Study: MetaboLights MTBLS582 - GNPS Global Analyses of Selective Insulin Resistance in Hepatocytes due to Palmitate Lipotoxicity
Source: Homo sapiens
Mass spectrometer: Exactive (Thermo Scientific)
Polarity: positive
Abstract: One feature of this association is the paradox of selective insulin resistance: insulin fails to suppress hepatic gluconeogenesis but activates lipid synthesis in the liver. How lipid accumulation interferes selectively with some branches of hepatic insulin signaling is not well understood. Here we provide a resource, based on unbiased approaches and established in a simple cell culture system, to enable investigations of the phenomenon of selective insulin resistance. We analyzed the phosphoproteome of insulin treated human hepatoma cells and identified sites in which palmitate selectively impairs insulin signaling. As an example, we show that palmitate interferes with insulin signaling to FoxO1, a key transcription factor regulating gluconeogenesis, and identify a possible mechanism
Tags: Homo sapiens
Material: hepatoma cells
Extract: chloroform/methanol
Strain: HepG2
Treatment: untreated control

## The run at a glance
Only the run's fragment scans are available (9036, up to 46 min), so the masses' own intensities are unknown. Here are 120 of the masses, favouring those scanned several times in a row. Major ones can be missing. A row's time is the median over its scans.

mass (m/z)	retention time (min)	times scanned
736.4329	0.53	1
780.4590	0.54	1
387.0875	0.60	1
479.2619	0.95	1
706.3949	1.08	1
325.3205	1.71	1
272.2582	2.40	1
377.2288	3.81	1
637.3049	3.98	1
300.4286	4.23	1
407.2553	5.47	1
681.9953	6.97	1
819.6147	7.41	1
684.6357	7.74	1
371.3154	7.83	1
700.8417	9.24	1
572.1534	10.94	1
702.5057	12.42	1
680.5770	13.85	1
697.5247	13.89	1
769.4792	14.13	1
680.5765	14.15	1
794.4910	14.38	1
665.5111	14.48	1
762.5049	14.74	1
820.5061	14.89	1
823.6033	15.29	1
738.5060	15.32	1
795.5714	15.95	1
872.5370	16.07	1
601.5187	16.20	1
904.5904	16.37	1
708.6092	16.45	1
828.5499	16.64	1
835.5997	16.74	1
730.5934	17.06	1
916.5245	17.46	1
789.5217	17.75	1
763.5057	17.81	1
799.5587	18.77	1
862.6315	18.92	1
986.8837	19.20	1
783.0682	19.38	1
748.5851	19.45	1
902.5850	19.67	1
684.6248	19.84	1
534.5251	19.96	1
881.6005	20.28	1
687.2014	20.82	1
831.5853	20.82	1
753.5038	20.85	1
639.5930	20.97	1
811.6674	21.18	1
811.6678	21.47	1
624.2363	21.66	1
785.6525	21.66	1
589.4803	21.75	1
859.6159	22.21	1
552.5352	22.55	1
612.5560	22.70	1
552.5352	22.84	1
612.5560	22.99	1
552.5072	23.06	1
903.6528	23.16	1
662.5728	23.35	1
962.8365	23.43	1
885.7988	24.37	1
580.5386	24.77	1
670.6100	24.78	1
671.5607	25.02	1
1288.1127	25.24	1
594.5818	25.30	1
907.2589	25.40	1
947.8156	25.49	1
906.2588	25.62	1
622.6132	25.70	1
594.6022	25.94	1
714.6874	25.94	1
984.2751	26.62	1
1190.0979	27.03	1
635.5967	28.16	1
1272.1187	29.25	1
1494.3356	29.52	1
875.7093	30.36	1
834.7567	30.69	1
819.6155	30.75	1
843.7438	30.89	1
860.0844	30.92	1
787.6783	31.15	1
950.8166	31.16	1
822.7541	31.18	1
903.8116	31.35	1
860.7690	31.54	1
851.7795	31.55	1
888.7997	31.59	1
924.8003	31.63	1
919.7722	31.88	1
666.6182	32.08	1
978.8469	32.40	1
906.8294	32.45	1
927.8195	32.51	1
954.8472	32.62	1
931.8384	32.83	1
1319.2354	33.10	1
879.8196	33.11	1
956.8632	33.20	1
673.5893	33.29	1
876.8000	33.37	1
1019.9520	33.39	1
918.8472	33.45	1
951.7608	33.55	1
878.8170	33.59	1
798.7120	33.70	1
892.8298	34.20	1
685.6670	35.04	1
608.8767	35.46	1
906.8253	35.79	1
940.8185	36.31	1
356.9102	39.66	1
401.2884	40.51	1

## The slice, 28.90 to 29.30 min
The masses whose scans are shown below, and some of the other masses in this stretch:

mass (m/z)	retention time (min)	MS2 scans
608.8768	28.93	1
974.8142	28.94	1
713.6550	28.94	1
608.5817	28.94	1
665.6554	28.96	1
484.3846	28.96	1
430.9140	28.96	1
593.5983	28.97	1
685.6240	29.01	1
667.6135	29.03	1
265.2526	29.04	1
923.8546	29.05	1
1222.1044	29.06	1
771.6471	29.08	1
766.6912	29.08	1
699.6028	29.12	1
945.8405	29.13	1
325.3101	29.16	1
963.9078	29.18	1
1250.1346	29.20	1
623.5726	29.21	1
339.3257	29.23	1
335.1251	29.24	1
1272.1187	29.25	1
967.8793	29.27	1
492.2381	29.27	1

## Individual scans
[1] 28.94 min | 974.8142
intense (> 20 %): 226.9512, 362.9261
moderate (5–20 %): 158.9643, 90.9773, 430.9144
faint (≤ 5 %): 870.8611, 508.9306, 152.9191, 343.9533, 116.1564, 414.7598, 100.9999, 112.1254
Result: Reads as salt cluster ion.

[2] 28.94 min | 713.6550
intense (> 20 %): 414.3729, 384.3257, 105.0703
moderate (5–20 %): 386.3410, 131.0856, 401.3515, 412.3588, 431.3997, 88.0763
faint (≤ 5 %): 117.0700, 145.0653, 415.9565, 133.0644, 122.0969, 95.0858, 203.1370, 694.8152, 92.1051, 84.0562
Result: Fragments with one fitting formula: 131.0856 C10H11+, 105.0703 C8H9+, 88.0763 C4H10NO+.

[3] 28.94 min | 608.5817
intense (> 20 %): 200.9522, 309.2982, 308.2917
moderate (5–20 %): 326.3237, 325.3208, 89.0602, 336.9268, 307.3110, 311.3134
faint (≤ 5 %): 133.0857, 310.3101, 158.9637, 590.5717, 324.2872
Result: Best ion formula, uncertain: C38H75N2O3+. What was isolated is the M+1 isotope of that ion.

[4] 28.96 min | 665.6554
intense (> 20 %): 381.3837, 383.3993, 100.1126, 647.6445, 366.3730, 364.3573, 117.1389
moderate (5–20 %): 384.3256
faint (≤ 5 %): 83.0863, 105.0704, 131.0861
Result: Ion C42H85N2O3+, likely [M+H]+ of C42H84N2O3; structure open.

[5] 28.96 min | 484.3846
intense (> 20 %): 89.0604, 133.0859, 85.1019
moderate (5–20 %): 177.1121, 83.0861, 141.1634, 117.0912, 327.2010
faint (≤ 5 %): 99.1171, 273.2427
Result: Tentatively CCCCCCCCCCOCCOCCOCCOCCOCCOCCOCCO or a related isomer (C24H50O8, [M+NH4]+).
Peak assignments:
  m/z 177.1121 C8H17O4+
  m/z 141.1634 C10H21+
  m/z 133.0859 C6H13O3+
  m/z 117.0912 C6H13O2+
  m/z 99.1171 C7H15+
  m/z 89.0604 C4H9O2+
  m/z 85.1019 C6H13+
  m/z 83.0861 C6H11+

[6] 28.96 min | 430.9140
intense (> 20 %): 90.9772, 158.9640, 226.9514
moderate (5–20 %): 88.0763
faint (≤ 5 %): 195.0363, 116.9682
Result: Reads as salt cluster ion.

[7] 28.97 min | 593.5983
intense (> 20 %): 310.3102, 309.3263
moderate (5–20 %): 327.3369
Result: The ion is C38H77N2O2+.

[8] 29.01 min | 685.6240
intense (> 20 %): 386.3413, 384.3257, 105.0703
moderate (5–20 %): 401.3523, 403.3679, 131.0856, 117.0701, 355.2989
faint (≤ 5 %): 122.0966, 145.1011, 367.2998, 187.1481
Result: Best ion formula, uncertain: C44H81N2O3+.

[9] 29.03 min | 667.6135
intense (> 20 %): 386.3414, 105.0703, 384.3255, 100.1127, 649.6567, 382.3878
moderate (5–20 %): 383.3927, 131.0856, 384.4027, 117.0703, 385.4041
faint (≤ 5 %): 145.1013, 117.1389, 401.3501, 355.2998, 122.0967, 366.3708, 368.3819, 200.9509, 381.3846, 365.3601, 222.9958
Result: Fragments with one fitting formula: 131.0856 C10H11+, 117.0703 C9H9+, 105.0703 C8H9+, 100.1127 C6H14N+.

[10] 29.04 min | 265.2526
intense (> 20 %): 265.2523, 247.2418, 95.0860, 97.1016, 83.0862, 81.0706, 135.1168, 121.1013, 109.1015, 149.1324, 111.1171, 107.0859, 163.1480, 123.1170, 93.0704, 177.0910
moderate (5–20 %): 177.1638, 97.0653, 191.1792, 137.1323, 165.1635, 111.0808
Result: The ion is C18H33O+. Class: Fatty Acyls.
Peak assignments:
  m/z 265.2523 precursor
  m/z 191.1792 C14H23+ (C4H10O lost)
  m/z 177.1638 C13H21+ (C5H12O lost)
  m/z 165.1635 C12H21+
  m/z 163.1480 C12H19+
  m/z 149.1324 C11H17+
  m/z 137.1323 C10H17+
  m/z 135.1168 C10H15+
  m/z 123.1170 C9H15+
  m/z 121.1013 C9H13+
  m/z 111.1171 C8H15+
  m/z 111.0808 C7H11O+
  m/z 109.1015 C8H13+
  m/z 107.0859 C8H11+
  m/z 97.1016 C7H13+
  m/z 97.0653 C6H9O+
  m/z 95.0860 C7H11+
  m/z 93.0704 C7H9+
  m/z 83.0862 C6H11+
  m/z 81.0706 C6H9+

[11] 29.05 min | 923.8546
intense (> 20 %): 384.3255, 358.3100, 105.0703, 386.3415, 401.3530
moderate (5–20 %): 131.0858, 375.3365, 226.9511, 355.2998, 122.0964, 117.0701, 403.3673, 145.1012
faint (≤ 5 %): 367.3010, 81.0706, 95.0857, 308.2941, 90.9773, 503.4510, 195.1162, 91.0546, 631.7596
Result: Fragments with one fitting formula: 131.0858 C10H11+, 122.0964 C8H12N+, 117.0701 C9H9+, 105.0703 C8H9+.

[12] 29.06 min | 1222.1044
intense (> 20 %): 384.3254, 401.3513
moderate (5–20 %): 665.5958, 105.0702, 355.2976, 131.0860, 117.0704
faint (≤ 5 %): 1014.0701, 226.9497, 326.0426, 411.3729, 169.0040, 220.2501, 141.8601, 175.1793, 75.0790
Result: Fragments with one fitting formula: 131.0860 C10H11+, 117.0704 C9H9+, 105.0702 C8H9+.

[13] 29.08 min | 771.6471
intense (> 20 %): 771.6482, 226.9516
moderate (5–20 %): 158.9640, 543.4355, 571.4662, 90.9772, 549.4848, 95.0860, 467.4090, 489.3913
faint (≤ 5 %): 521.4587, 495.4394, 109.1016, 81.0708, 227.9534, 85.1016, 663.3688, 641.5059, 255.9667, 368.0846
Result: Best ion formula, uncertain: C47H88NaO6+. A better scan would help confirm this.

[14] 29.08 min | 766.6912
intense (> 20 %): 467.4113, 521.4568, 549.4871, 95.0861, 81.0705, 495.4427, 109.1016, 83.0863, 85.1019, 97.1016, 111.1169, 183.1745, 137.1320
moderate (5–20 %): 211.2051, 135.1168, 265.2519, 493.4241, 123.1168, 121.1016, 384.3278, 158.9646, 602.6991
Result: Lipid: TG 44:1 (C47H88O6, [M+NH4]+). Sum composition; the individual chains are not resolved.
Peak assignments:
  m/z 521.4568 C33H61O4+
  m/z 495.4427 C31H59O4+
  m/z 467.4113 C29H55O4+
  m/z 384.3278 C26H42NO+
  m/z 183.1745 C12H23O+
  m/z 135.1168 C10H15+
  m/z 123.1168 C9H15+
  m/z 121.1016 C9H13+
  m/z 111.1169 C8H15+
  m/z 109.1016 C8H13+
  m/z 97.1016 C7H13+
  m/z 95.0861 C7H11+
  m/z 85.1019 C6H13+
  m/z 83.0863 C6H11+
  m/z 81.0705 C6H9+

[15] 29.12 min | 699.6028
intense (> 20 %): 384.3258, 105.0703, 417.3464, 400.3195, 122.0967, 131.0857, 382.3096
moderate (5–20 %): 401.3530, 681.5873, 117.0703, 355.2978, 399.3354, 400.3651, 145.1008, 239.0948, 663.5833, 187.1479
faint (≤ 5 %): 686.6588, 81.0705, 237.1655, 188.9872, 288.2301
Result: Best ion formula, uncertain: C44H79N2O4+.
Peak assignments:
  m/z 663.5833 C44H75N2O2+ (2 H2O lost)
  m/z 401.3530 C26H45N2O+
  m/z 355.2978 C20H39N2O3+
  m/z 237.1655 C18H21+
  m/z 187.1479 C14H19+
  m/z 145.1008 C11H13+
  m/z 131.0857 C10H11+
  m/z 122.0967 C8H12N+
  m/z 117.0703 C9H9+
  m/z 105.0703 C8H9+
  m/z 81.0705 C6H9+
Structure candidates for C44H78N2O4 [M+H]+, most likely first:
  CCCCCCC(O)CC=CCCCCCCCC(=O)NCc1cccc(CNC(=O)CCCCCCCCCCC(O)CCCCCC)c1 (in silico), p=15%
  none of these, p=85%

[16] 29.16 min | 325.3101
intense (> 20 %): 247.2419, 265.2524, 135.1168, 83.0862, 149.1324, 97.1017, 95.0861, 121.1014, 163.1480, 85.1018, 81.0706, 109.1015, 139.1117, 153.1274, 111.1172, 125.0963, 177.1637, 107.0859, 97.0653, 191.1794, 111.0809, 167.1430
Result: Fragments with one fitting formula: 125.0963 C8H13O+, 121.1014 C9H13+, 111.1172 C8H15+, 111.0809 C7H11O+, 109.1015 C8H13+, 107.0859 C8H11+, 97.1017 C7H13+, 97.0653 C6H9O+, 95.0861 C7H11+, 85.1018 C6H13+, 83.0862 C6H11+, 81.0706 C6H9+.

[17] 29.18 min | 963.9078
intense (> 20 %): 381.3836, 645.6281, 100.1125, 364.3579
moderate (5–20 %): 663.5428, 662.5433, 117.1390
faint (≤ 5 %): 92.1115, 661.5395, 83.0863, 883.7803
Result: Fragments with one fitting formula: 117.1390 C6H17N2+, 100.1125 C6H14N+.

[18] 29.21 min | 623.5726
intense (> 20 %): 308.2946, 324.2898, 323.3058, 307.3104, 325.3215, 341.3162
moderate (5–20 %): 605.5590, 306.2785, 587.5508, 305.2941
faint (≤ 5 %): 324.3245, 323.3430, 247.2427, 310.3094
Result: Ion C38H75N2O4+, likely [M+H]+ of C38H74N2O4; structure open.

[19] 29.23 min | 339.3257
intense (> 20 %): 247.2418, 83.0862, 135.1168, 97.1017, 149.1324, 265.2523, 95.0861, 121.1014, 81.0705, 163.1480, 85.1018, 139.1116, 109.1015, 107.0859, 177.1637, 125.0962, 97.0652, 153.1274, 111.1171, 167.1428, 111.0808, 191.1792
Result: The ion is C22H43O2+.
Peak assignments:
  m/z 177.1637 C13H21+
  m/z 167.1428 C11H19O+
  m/z 163.1480 C12H19+
  m/z 153.1274 C10H17O+
  m/z 149.1324 C11H17+
  m/z 139.1116 C9H15O+
  m/z 135.1168 C10H15+
  m/z 125.0962 C8H13O+
  m/z 121.1014 C9H13+
  m/z 111.1171 C8H15+
  m/z 111.0808 C7H11O+
  m/z 109.1015 C8H13+
  m/z 107.0859 C8H11+
  m/z 97.1017 C7H13+
  m/z 97.0652 C6H9O+
  m/z 95.0861 C7H11+
  m/z 85.1018 C6H13+
  m/z 83.0862 C6H11+
  m/z 81.0705 C6H9+

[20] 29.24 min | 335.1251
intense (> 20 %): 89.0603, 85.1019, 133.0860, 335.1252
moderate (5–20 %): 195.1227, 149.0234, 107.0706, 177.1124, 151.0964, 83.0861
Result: Ion C19H20NaO4+, likely [M+Na]+ of C19H20O4; structure open. Another ion of the same compound would help confirm this.
Peak assignments:
  m/z 335.1252 precursor
  m/z 149.0234 C8H5O3+
  m/z 107.0706 C4H11O3+
  m/z 85.1019 C6H13+
  m/z 83.0861 C6H11+

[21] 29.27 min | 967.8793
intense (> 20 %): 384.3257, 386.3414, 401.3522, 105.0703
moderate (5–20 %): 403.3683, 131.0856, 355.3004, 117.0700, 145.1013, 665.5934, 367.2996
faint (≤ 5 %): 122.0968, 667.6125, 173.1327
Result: Fragments with one fitting formula: 145.1013 C11H13+, 131.0856 C10H11+, 117.0700 C9H9+, 105.0703 C8H9+.

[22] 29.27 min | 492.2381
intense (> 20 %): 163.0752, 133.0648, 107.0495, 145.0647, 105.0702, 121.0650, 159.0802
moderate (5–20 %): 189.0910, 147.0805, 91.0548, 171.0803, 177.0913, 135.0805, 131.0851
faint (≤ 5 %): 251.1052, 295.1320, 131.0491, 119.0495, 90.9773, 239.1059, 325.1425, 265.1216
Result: Ion C29H34NO6+, likely [M+NH4]+ of C29H30O6; structure open.
Peak assignments:
  m/z 189.0910 C12H13O2+
  m/z 177.0913 C11H13O2+
  m/z 171.0803 C12H11O+
  m/z 163.0752 C10H11O2+
  m/z 159.0802 C11H11O+
  m/z 147.0805 C10H11O+
  m/z 145.0647 C10H9O+
  m/z 135.0805 C9H11O+
  m/z 133.0648 C9H9O+
  m/z 131.0851 C10H11+
  m/z 121.0650 C8H9O+
  m/z 107.0495 C7H7O+
  m/z 105.0702 C8H9+
  m/z 91.0548 C7H7+
Structure candidates for C29H30O6 [M+NH4]+, most likely first:
  c1ccc(OCC2CO2)c(Cc2cccc(Cc3ccccc3OCC3CO3)c2OCC2CO2)c1, p=9%
  CC(c1ccc(OCC2CO2)cc1)(c1ccc(OCC2CO2)cc1)c1ccc(OCC2CO2)cc1, p=6%
  c1cc(OCC2CO2)ccc1Cc1ccc(Cc2ccc(OCC3CO3)cc2)c(OCC2CO2)c1, p=4%
  none of these, p=81%

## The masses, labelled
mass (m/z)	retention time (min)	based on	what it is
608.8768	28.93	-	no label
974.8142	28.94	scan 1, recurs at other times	probably a salt cluster ion (perhaps background, or a peak's tail)
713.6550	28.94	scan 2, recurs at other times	no label (perhaps background, or a peak's tail)
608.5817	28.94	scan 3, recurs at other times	perhaps an isotope peak of C38H75N2O3+ (perhaps background, or a peak's tail)
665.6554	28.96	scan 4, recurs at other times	probably C42H84N2O3 [M+H]+ (perhaps background, or a peak's tail)
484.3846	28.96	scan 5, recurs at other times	tentatively CCCCCCCCCCOCCOCCOCCOCCOCCOCCOCCO or an isomer, C24H50O8 [M+NH4]+, usually a lab contaminant (perhaps background, or a peak's tail)
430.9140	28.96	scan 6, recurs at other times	probably a salt cluster ion (perhaps background, or a peak's tail)
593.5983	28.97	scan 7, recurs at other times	probably C38H77N2O2+ (perhaps background, or a peak's tail)
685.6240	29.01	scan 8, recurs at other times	tentatively C44H81N2O3+ (perhaps background, or a peak's tail)
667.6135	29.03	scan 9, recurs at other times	no label (perhaps background, or a peak's tail)
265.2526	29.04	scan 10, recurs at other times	C18H33O+ (perhaps background, or a peak's tail)
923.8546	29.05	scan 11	no label
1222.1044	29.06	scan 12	no label
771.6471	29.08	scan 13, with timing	probably [M+Na]+ of the molecule that gives 766.6912 (TG 44:1)
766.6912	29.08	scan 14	TG 44:1, C47H88O6 [M+NH4]+
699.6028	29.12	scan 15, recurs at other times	tentatively C44H79N2O4+ (perhaps background, or a peak's tail)
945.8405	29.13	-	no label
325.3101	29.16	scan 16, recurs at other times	no label (perhaps background, or a peak's tail)
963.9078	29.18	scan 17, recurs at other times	no label (perhaps background, or a peak's tail)
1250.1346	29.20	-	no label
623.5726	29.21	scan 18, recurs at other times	probably C38H74N2O4 [M+H]+ (perhaps background, or a peak's tail)
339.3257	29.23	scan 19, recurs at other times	C22H43O2+ (perhaps background, or a peak's tail)
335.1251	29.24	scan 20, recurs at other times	probably C19H20O4 [M+Na]+ (perhaps background, or a peak's tail)
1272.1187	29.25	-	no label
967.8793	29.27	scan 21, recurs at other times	no label (perhaps background, or a peak's tail)
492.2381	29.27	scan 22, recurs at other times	probably C29H30O6 [M+NH4]+ (perhaps background, or a peak's tail)

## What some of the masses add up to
- At 29.08 min, 2 masses probably come from one molecule, TG 44:1 (C47H88O6): 766.6912 [M+NH4]+ and 771.6471 [M+Na]+.